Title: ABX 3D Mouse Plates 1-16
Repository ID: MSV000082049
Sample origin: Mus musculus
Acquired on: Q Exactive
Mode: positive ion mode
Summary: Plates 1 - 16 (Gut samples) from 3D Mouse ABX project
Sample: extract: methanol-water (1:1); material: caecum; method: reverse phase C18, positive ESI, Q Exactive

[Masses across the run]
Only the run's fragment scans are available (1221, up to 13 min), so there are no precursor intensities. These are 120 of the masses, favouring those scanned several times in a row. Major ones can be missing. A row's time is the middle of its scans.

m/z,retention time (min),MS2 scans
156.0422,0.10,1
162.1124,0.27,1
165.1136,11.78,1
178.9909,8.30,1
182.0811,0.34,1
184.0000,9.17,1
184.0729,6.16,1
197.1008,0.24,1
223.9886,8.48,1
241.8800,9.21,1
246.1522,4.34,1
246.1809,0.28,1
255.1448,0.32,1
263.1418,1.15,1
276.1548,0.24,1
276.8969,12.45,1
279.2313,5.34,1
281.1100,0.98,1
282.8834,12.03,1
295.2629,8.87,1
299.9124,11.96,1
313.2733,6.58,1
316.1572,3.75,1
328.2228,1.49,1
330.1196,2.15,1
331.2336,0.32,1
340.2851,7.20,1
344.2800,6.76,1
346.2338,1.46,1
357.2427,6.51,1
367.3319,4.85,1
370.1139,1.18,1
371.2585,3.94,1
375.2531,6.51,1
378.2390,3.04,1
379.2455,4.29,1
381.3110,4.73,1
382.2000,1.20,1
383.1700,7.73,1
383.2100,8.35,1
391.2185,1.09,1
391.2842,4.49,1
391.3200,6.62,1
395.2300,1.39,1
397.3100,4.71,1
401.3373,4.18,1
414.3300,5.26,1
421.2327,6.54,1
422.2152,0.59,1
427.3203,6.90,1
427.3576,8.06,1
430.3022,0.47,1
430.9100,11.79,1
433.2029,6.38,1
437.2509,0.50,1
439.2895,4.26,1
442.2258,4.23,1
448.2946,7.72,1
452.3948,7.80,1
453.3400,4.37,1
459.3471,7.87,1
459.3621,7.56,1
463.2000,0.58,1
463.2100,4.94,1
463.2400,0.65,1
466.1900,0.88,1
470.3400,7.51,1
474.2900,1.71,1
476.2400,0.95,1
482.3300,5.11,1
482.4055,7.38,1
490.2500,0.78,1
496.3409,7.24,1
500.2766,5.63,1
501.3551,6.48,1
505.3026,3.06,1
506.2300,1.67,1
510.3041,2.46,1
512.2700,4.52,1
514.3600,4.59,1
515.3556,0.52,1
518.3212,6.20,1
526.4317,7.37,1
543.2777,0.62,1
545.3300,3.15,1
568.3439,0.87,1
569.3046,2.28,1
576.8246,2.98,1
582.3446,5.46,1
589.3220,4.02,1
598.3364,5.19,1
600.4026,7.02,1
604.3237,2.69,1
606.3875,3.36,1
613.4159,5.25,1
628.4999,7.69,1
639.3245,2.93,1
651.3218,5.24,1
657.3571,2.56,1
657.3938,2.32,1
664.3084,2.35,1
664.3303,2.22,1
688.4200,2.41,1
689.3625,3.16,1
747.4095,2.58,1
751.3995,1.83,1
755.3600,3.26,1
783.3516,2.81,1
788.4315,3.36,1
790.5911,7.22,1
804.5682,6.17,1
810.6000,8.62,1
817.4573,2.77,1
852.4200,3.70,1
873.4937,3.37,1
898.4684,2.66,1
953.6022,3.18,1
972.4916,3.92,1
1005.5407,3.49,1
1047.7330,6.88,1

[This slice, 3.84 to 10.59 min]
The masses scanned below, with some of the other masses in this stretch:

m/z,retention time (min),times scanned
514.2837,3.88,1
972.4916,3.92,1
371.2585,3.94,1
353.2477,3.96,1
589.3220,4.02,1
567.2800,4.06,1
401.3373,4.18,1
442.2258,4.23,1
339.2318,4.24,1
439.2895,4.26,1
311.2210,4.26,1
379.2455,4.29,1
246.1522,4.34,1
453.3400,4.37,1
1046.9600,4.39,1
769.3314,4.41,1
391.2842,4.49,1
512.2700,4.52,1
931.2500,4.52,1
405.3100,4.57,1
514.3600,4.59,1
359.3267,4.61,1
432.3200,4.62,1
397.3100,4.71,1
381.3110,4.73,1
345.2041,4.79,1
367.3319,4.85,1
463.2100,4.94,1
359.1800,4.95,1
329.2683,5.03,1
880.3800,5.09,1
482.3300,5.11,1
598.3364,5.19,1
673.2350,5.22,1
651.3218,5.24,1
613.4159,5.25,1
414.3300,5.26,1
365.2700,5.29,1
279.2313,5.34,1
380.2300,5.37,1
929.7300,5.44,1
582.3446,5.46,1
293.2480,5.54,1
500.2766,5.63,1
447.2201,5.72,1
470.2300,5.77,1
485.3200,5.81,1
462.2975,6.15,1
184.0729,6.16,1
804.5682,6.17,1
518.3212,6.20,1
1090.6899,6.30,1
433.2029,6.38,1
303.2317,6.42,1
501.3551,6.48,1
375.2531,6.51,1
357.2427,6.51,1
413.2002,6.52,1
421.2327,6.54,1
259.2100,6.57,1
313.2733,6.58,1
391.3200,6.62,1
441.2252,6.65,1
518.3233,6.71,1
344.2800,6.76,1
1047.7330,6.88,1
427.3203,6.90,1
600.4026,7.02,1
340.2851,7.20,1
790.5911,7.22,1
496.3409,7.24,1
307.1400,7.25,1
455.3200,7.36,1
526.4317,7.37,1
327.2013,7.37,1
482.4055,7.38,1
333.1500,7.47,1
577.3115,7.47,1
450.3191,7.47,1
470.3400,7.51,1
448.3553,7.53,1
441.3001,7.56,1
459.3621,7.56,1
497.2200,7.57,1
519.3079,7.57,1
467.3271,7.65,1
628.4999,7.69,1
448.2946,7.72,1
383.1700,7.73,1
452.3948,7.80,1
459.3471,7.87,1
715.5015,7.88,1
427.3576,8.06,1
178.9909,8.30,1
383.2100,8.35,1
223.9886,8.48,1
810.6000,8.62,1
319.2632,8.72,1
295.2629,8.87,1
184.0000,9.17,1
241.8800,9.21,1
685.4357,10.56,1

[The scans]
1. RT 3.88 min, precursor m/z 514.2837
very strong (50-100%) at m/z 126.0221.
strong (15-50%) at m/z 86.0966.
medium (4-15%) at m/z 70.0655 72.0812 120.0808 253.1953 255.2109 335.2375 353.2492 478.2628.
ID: Best ion formula, uncertain: C26H44NO7S+. Class: Steroids and steroid derivatives.
Fragment ions:
- m/z 478.2628 C26H40NO5S+ loss of 2 H2O
- m/z 353.2492 C24H33O2+
- m/z 335.2375 C24H31O+
- m/z 255.2109 C19H27+
- m/z 253.1953 C19H25+
- m/z 126.0221 C2H8NO3S+
- m/z 120.0808 C8H10N+
- m/z 86.0966 C5H12N+
- m/z 72.0812 C4H10N+
- m/z 70.0655 C4H8N+

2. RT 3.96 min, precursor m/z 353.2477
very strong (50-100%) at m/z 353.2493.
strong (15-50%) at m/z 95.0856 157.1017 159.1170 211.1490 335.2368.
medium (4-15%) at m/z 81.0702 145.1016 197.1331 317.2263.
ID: Losses from the precursor: H2O to 335.2368, 2 H2O to 317.2263. Low-mass fragments fit 159.1170 C12H15+, 157.1017 C12H13+, 145.1016 C11H13+, 95.0856 C7H11+, 81.0702 C6H9+. No confident formula. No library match.

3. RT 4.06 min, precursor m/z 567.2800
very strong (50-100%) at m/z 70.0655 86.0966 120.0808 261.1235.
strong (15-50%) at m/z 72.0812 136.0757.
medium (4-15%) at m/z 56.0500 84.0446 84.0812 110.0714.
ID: C30H39N4O7+; most likely C30H38N4O7 as [M+H]+. No structure assigned. Class: Carboxylic acids and derivatives.
Fragment ions:
- m/z 261.1235 C14H17N2O3+
- m/z 136.0757 C8H10NO+
- m/z 120.0808 C8H10N+
- m/z 110.0714 C5H8N3+
- m/z 86.0966 C5H12N+
- m/z 84.0812 C5H10N+
- m/z 84.0446 C4H6NO+
- m/z 72.0812 C4H10N+
- m/z 70.0655 C4H8N+
- m/z 56.0500 C3H6N+

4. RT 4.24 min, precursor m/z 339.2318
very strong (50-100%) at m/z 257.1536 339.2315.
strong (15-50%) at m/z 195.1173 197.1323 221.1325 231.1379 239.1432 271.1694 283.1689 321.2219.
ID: Best ion formula, uncertain: C23H31O2+.
Fragment ions:
- m/z 339.2315 C23H31O2+ (precursor)
- m/z 321.2219 C23H29O+ loss of H2O
- m/z 283.1689 C19H23O2+ loss of C4H8
- m/z 271.1694 C18H23O2+ loss of C5H8
- m/z 257.1536 C17H21O2+ loss of C6H10
- m/z 239.1432 C17H19O+
- m/z 231.1379 C15H19O2+
- m/z 221.1325 C17H17+
- m/z 197.1323 C15H17+
- m/z 195.1173 C15H15+

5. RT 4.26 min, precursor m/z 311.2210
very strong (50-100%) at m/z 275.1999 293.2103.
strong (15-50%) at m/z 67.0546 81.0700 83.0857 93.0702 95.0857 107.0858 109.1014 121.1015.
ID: Composition C18H31O4+; not identified further. Class: Fatty Acyls.
Fragment ions:
- m/z 293.2103 C18H29O3+ loss of H2O
- m/z 275.1999 C18H27O2+ loss of 2 H2O
- m/z 121.1015 C9H13+
- m/z 109.1014 C8H13+
- m/z 107.0858 C8H11+
- m/z 95.0857 C7H11+
- m/z 93.0702 C7H9+
- m/z 83.0857 C6H11+
- m/z 81.0700 C6H9+
- m/z 67.0546 C5H7+

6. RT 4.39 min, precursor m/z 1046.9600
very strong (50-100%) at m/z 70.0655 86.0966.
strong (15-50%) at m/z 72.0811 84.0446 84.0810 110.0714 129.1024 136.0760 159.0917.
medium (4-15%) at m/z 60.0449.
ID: Low-mass fragments fit 159.0917 C10H11N2+, 136.0760 C8H10NO+, 110.0714 C5H8N3+, 86.0966 C5H12N+, 84.0810 C5H10N+, 84.0446 C4H6NO+, 72.0811 C4H10N+, 70.0655 C4H8N+, 60.0449 C2H6NO+. Possible markers: 159.0917 (tryptophan immonium), 136.0760 (tyrosine immonium), 110.0714 (histidine immonium). No confident formula. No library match.

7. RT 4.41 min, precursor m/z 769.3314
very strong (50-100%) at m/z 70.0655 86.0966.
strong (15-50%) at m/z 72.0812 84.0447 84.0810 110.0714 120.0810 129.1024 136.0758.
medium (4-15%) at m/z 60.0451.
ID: Low-mass fragments fit 136.0758 C8H10NO+, 120.0810 C8H10N+, 110.0714 C5H8N3+, 86.0966 C5H12N+, 84.0810 C5H10N+, 84.0447 C4H6NO+, 72.0812 C4H10N+, 70.0655 C4H8N+, 60.0451 C2H6NO+. Possible markers: 136.0758 (tyrosine immonium), 120.0810 (phenylalanine immonium), 110.0714 (histidine immonium). No confident formula. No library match.

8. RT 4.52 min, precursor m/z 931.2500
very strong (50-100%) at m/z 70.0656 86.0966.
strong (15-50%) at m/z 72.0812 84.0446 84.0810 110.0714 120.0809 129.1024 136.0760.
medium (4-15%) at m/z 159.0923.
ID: Low-mass fragments fit 159.0923 C10H11N2+, 136.0760 C8H10NO+, 120.0809 C8H10N+, 110.0714 C5H8N3+, 86.0966 C5H12N+, 84.0810 C5H10N+, 84.0446 C4H6NO+, 72.0812 C4H10N+, 70.0656 C4H8N+. Possible markers: 136.0760 (tyrosine immonium), 120.0809 (phenylalanine immonium), 110.0714 (histidine immonium). No confident formula. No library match.

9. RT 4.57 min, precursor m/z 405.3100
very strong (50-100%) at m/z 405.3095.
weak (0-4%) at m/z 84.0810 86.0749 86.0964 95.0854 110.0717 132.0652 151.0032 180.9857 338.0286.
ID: C22H42N2NaO3+; most likely C22H42N2O3 as [M+Na]+. No structure assigned. This ion alone may not settle the call.
Fragment ions:
- m/z 405.3095 C22H42N2NaO3+ (precursor)
- m/z 132.0652 C5H10NO3+
- m/z 95.0854 C7H11+
- m/z 86.0964 C5H12N+
- m/z 84.0810 C5H10N+

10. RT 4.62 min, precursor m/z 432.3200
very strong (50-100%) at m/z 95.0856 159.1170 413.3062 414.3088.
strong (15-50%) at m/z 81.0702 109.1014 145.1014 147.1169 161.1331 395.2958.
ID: Losses from the precursor: H2O to 414.3088. Low-mass fragments fit 161.1331 C12H17+, 159.1170 C12H15+, 147.1169 C11H15+, 145.1014 C11H13+, 109.1014 C8H13+, 95.0856 C7H11+, 81.0702 C6H9+. No confident formula. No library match.

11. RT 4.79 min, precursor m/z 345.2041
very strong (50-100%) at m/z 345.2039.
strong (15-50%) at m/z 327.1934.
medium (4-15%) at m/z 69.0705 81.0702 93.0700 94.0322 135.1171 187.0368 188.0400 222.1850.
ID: Best ion formula, uncertain: C19H30NaO4+.
Fragment ions:
- m/z 345.2039 C19H30NaO4+ (precursor)
- m/z 327.1934 C19H28NaO3+ loss of H2O
- m/z 187.0368 C9H8NaO3+
- m/z 135.1171 C10H15+
- m/z 93.0700 C7H9+
- m/z 81.0702 C6H9+
- m/z 69.0705 C5H9+

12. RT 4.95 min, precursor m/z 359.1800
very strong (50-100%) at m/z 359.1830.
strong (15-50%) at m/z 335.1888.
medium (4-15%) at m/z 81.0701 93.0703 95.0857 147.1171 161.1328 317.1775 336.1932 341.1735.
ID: Low-mass fragments fit 161.1328 C12H17+, 147.1171 C11H15+, 95.0857 C7H11+, 93.0703 C7H9+, 81.0701 C6H9+. No confident formula. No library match.

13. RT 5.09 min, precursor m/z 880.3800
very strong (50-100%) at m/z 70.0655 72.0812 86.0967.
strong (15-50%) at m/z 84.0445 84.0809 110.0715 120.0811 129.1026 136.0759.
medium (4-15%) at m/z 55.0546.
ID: Low-mass fragments fit 136.0759 C8H10NO+, 120.0811 C8H10N+, 110.0715 C5H8N3+, 86.0967 C5H12N+, 84.0809 C5H10N+, 84.0445 C4H6NO+, 72.0812 C4H10N+, 70.0655 C4H8N+, 55.0546 C4H7+. Possible markers: 136.0759 (tyrosine immonium), 120.0811 (phenylalanine immonium), 110.0715 (histidine immonium). No confident formula. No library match.

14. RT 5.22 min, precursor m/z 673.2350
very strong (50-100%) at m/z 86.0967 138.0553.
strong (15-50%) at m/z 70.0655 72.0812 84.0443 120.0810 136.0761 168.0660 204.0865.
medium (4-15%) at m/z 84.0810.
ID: Low-mass fragments fit 168.0660 C8H10NO3+, 138.0553 C7H8NO2+, 136.0761 C8H10NO+, 120.0810 C8H10N+, 86.0967 C5H12N+, 84.0810 C5H10N+, 84.0443 C4H6NO+, 72.0812 C4H10N+, 70.0655 C4H8N+. Possible markers: 136.0761 (tyrosine immonium), 120.0810 (phenylalanine immonium), 86.0967 (leucine or isoleucine immonium). No confident formula. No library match.

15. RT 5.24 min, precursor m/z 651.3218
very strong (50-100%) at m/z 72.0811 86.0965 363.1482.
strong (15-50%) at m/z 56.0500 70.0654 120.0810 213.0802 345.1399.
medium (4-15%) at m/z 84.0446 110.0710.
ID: Low-mass fragments fit 120.0810 C8H10N+, 110.0710 C5H8N3+, 86.0965 C5H12N+, 84.0446 C4H6NO+, 72.0811 C4H10N+, 70.0654 C4H8N+, 56.0500 C3H6N+. Possible markers: 120.0810 (phenylalanine immonium), 86.0965 (leucine or isoleucine immonium), 70.0654 (proline immonium). No confident formula. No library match.

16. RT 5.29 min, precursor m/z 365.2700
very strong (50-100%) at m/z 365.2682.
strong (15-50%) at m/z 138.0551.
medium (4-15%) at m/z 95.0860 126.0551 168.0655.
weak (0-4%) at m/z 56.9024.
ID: Low-mass fragments fit 138.0551 C7H8NO2+, 126.0551 C6H8NO2+, 95.0860 C7H11+. No confident formula. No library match.

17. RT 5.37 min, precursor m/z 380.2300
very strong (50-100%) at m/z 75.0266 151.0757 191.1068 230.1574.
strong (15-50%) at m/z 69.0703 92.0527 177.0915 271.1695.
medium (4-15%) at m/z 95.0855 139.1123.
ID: Low-mass fragments fit 139.1123 C9H15O+, 95.0855 C7H11+, 69.0703 C5H9+. No confident formula. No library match.

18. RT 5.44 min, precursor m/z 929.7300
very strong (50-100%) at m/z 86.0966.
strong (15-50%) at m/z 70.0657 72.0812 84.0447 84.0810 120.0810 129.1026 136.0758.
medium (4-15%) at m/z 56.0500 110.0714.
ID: Low-mass fragments fit 136.0758 C8H10NO+, 120.0810 C8H10N+, 110.0714 C5H8N3+, 86.0966 C5H12N+, 84.0810 C5H10N+, 84.0447 C4H6NO+, 72.0812 C4H10N+, 70.0657 C4H8N+, 56.0500 C3H6N+. Possible markers: 136.0758 (tyrosine immonium), 120.0810 (phenylalanine immonium), 86.0966 (leucine or isoleucine immonium). No confident formula. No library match.

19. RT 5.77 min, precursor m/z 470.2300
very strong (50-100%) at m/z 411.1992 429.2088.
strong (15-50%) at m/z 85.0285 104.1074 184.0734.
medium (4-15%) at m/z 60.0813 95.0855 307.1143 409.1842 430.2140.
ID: Low-mass fragments fit 104.1074 C5H14NO+, 95.0855 C7H11+, 85.0285 C4H5O2+, 60.0813 C3H10N+. Possible markers: 104.1074 (choline), 85.0285 (the acylcarnitine marker). No confident formula. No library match.

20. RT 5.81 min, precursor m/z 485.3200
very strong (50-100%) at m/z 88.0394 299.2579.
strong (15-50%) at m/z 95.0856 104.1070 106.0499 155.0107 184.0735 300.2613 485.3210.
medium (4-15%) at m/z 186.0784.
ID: Low-mass fragments fit 106.0499 C3H8NO3+, 104.1070 C5H14NO+, 95.0856 C7H11+, 88.0394 C3H6NO2+. Possible markers: 104.1070 (choline). No confident formula. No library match.

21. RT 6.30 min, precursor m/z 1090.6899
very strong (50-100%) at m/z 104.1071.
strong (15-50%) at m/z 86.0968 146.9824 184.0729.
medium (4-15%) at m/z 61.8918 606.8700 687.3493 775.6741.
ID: Low-mass fragments fit 104.1071 C5H14NO+, 86.0968 C5H12N+. Possible markers: 104.1071 (choline). No confident formula. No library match.

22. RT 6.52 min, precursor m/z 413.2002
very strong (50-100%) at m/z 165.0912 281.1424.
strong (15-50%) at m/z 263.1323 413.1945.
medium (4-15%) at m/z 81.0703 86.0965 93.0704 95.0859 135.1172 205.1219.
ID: Low-mass fragments fit 135.1172 C10H15+, 95.0859 C7H11+, 93.0704 C7H9+, 86.0965 C5H12N+, 81.0703 C6H9+. Ranked ion formulas (unconfirmed): C22H29N4O2S+, score 0.50; C24H30ClN2O2+, score 0.10. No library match.

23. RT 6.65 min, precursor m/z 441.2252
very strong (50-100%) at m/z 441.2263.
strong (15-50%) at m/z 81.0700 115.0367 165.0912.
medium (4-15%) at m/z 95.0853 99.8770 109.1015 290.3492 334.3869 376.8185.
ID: Best ion formula, uncertain: C24H34NaO6+.
Fragment ions:
- m/z 441.2263 C24H34NaO6+ (precursor)
- m/z 165.0912 C10H13O2+
- m/z 115.0367 C3H8NaO3+
- m/z 109.1015 C8H13+
- m/z 95.0853 C7H11+
- m/z 81.0700 C6H9+

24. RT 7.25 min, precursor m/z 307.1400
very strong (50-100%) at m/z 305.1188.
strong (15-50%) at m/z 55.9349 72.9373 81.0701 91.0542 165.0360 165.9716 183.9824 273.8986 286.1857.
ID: Low-mass fragments fit 91.0542 C7H7+, 81.0701 C6H9+. Possible markers: 91.0542 (benzyl or tropylium). No confident formula. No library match.

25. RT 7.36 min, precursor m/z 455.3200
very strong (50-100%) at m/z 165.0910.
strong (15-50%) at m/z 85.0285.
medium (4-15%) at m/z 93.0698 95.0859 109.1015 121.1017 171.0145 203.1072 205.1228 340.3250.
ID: Low-mass fragments fit 121.1017 C9H13+, 109.1015 C8H13+, 95.0859 C7H11+, 93.0698 C7H9+, 85.0285 C4H5O2+. Ranked ion formulas (unconfirmed): C22H47O9+, score 0.29. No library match.

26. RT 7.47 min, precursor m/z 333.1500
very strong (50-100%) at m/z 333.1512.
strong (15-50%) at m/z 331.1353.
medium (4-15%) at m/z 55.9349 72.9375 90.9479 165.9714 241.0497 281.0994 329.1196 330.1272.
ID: Likely iron adduct ion: FeC16H27N3O+.

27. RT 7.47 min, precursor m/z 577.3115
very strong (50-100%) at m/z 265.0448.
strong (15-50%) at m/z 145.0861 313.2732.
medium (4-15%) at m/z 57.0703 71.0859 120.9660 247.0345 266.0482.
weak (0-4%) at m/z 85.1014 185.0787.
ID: Best ion formula, uncertain: C26H51NaO10P+.
Fragment ions:
- m/z 313.2732 C19H37O3+
- m/z 265.0448 C7H15NaO7P+
- m/z 247.0345 C7H13NaO6P+
- m/z 145.0861 C7H13O3+
- m/z 71.0859 C5H11+
- m/z 57.0703 C4H9+

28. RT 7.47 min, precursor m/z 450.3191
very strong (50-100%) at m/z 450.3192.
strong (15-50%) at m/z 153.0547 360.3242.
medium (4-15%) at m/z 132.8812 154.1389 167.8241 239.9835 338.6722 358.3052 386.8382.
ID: Best ion formula, uncertain: C24H45NNaO5+. A better scan would help confirm this.
Fragment ions:
- m/z 450.3192 C24H45NNaO5+ (precursor)
- m/z 360.3242 C22H43NNaO+ loss of C2H2O4
- m/z 153.0547 C8H9O3+

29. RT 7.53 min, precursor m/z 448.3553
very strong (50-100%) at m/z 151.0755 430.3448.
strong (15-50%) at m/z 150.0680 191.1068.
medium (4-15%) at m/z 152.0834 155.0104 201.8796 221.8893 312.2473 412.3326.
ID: Losses from the precursor: H2O to 430.3448. Ranked ion formulas (unconfirmed): C24H51NO4P+, score 0.50. Top candidate: [M+H]+ of C24H50NO4P. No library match.

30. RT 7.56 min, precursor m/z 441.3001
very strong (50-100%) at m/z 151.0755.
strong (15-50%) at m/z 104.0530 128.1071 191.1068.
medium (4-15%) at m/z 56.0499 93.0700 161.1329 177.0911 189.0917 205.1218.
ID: [M+H]+ of C28H40O4; a weak lead is 13'-carboxy-gamma-tocotrienol, CC(=CCCC(C)=CCCC1(C)CCc2cc(O)c(C)c(C)c2O1)CCC=C(C)C(=O)O or something close to it. Class: Prenol lipids.
Chance of each structure for C28H40O4 [M+H]+:
- 13'-carboxy-gamma-tocotrienol, CC(=CCCC(C)=CCCC1(C)CCc2cc(O)c(C)c(C)c2O1)CCC=C(C)C(=O)O, p=31%
- CC(=CCCC(C)=CCCC1(C)CCc2c(C)c(O)cc(C)c2O1)CCC=C(C)C(=O)O, p=7%
- not listed, p=62%
Fragment ions:
- m/z 205.1218 C13H17O2+
- m/z 191.1068 C12H15O2+
- m/z 189.0917 C12H13O2+
- m/z 177.0911 C11H13O2+
- m/z 161.1329 C12H17+
- m/z 151.0755 C9H11O2+
- m/z 93.0700 C7H9+

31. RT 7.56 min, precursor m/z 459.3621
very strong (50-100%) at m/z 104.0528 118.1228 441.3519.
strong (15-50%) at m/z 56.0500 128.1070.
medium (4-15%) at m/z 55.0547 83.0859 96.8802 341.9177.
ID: C25H51N2O3S+; most likely C25H50N2O3S as [M+H]+. No structure assigned. Class: Carboxylic acids and derivatives.
Chance of each structure for C25H50N2O3S [M+H]+:
- CCCCCCCCCCCCCC(=O)NC(CCSC)C(=O)NC(CO)CC(C)C (in silico), p=10%
- not listed, p=90%
Fragment ions:
- m/z 441.3519 C25H49N2O2S+ loss of H2O
- m/z 128.1070 C7H14NO+
- m/z 118.1228 C6H16NO+
- m/z 104.0528 C4H10NS+
- m/z 83.0859 C6H11+
- m/z 56.0500 C3H6N+
- m/z 55.0547 C4H7+

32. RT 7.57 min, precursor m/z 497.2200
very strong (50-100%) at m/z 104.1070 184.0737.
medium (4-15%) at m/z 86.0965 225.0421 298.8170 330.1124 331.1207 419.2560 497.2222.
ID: Low-mass fragments fit 104.1070 C5H14NO+, 86.0965 C5H12N+. Possible markers: 104.1070 (choline). No confident formula. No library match.

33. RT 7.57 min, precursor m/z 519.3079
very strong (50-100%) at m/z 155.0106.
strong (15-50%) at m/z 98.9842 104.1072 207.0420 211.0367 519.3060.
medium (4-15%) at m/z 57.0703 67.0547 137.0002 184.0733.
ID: Low-mass fragments fit 104.1072 C5H14NO+, 67.0547 C5H7+, 57.0703 C4H9+. Possible markers: 104.1072 (choline). No confident formula. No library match.

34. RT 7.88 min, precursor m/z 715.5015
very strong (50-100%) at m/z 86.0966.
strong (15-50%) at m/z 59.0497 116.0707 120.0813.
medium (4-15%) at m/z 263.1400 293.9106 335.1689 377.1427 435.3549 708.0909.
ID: C40H67N4O7+; most likely C40H66N4O7 as [M+H]+. No structure assigned. Class: Polypeptides.
Fragment ions:
- m/z 435.3549 C21H47N4O5+
- m/z 377.1427 C26H19NO2+•
- m/z 263.1400 C14H19N2O3+
- m/z 120.0813 C8H10N+
- m/z 116.0707 C5H10NO2+
- m/z 86.0966 C5H12N+
- m/z 59.0497 C3H7O+

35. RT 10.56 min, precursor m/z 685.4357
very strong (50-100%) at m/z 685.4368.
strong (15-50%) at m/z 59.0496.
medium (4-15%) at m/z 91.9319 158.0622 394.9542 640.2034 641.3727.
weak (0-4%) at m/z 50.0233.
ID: Tentatively Tris(2,4-di-tert-butylphenyl)phosphate, CC(C)(C)c1ccc(OP(=O)(Oc2ccc(C(C)(C)C)cc2C(C)(C)C)Oc2ccc(C(C)(C)C)cc2C(C)(C)C)c(C(C)(C)C)c1 (C42H63O4P, [M+Na]+). Class: Organic phosphoric acids and derivatives. This ion alone may not settle the call.
Fragment ions:
- m/z 685.4368 C42H63NaO4P+ (precursor)
- m/z 641.3727 C39H55NaO4P+ loss of C3H8
- m/z 59.0496 C3H7O+

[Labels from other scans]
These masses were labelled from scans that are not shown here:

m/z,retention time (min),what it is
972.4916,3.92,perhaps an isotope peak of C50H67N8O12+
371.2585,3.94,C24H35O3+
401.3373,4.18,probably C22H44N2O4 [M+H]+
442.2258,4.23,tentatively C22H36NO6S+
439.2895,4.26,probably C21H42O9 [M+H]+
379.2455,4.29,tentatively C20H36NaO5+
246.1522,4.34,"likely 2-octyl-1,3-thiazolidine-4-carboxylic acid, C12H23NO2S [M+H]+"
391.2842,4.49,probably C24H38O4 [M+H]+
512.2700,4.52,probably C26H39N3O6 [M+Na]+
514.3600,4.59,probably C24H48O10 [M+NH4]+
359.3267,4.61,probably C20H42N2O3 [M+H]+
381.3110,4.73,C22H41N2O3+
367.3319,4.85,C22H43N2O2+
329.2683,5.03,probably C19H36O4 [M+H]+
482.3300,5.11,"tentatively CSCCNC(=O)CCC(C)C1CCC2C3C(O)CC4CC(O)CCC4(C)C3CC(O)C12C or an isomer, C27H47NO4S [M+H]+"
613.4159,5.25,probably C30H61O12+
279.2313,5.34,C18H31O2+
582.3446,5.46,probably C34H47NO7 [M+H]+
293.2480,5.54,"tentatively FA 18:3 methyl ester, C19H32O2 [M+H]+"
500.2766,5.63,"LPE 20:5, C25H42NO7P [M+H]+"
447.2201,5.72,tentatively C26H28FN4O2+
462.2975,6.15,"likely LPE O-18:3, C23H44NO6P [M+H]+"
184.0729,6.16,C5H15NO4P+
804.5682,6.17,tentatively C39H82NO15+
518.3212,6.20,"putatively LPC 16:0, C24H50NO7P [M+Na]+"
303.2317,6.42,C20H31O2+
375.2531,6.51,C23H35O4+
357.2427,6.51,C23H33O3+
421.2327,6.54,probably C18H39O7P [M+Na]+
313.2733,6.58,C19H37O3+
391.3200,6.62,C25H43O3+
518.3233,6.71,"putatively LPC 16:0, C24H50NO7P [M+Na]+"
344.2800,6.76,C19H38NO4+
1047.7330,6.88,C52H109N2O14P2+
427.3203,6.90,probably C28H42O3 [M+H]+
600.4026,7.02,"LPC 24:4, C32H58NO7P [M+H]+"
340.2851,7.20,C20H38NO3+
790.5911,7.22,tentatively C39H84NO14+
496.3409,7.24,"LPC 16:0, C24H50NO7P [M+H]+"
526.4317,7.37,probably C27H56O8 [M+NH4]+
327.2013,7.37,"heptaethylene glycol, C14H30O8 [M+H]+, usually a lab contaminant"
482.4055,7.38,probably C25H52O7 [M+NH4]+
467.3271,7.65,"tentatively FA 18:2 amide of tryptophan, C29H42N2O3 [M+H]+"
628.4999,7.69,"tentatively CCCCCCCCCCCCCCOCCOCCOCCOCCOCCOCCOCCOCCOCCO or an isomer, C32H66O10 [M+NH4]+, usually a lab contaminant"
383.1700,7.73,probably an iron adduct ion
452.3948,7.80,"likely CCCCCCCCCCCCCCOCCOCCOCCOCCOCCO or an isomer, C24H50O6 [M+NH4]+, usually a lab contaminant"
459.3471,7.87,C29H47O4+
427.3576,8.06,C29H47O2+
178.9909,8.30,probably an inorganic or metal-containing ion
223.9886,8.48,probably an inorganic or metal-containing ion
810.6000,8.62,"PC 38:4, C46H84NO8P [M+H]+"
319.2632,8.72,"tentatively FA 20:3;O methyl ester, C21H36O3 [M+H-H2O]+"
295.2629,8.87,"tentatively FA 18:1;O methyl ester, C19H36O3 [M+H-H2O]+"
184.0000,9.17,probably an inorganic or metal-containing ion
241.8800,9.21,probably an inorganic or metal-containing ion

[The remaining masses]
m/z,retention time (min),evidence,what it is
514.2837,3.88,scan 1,tentatively C26H44NO7S+
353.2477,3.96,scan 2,not assigned
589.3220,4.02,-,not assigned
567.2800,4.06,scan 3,probably C30H38N4O7 [M+H]+
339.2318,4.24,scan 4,tentatively C23H31O2+
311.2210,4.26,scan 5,C18H31O4+
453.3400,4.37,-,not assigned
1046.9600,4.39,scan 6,not assigned
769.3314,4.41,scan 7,not assigned
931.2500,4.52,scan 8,not assigned
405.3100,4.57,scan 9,probably C22H42N2O3 [M+Na]+
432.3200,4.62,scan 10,not assigned
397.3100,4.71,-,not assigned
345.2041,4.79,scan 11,tentatively C19H30NaO4+
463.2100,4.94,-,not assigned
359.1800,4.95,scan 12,not assigned
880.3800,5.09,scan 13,not assigned
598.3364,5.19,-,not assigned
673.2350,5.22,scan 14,not assigned
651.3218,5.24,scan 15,not assigned
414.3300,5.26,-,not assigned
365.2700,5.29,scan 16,not assigned
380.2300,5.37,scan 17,not assigned
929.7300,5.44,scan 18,not assigned
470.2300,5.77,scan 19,not assigned
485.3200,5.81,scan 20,not assigned
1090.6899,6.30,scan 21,not assigned
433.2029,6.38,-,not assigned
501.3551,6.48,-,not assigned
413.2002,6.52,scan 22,not assigned
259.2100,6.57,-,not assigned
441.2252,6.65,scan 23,tentatively C24H34NaO6+
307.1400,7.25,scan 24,not assigned
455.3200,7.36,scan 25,not assigned
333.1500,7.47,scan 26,probably an iron adduct ion
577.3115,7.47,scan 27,tentatively C26H51NaO10P+
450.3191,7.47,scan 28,tentatively C24H45NNaO5+
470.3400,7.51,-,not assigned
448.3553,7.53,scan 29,not assigned
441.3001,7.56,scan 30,"tentatively 13'-carboxy-gamma-tocotrienol or an isomer, C28H40O4 [M+H]+"
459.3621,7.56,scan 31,probably C25H50N2O3S [M+H]+
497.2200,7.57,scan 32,not assigned
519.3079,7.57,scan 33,not assigned
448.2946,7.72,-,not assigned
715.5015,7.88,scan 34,probably C40H66N4O7 [M+H]+
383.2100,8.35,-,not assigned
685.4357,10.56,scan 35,"tentatively Tris(2,4-di-tert-butylphenyl)phosphate, C42H63O4P [M+Na]+, usually a lab contaminant"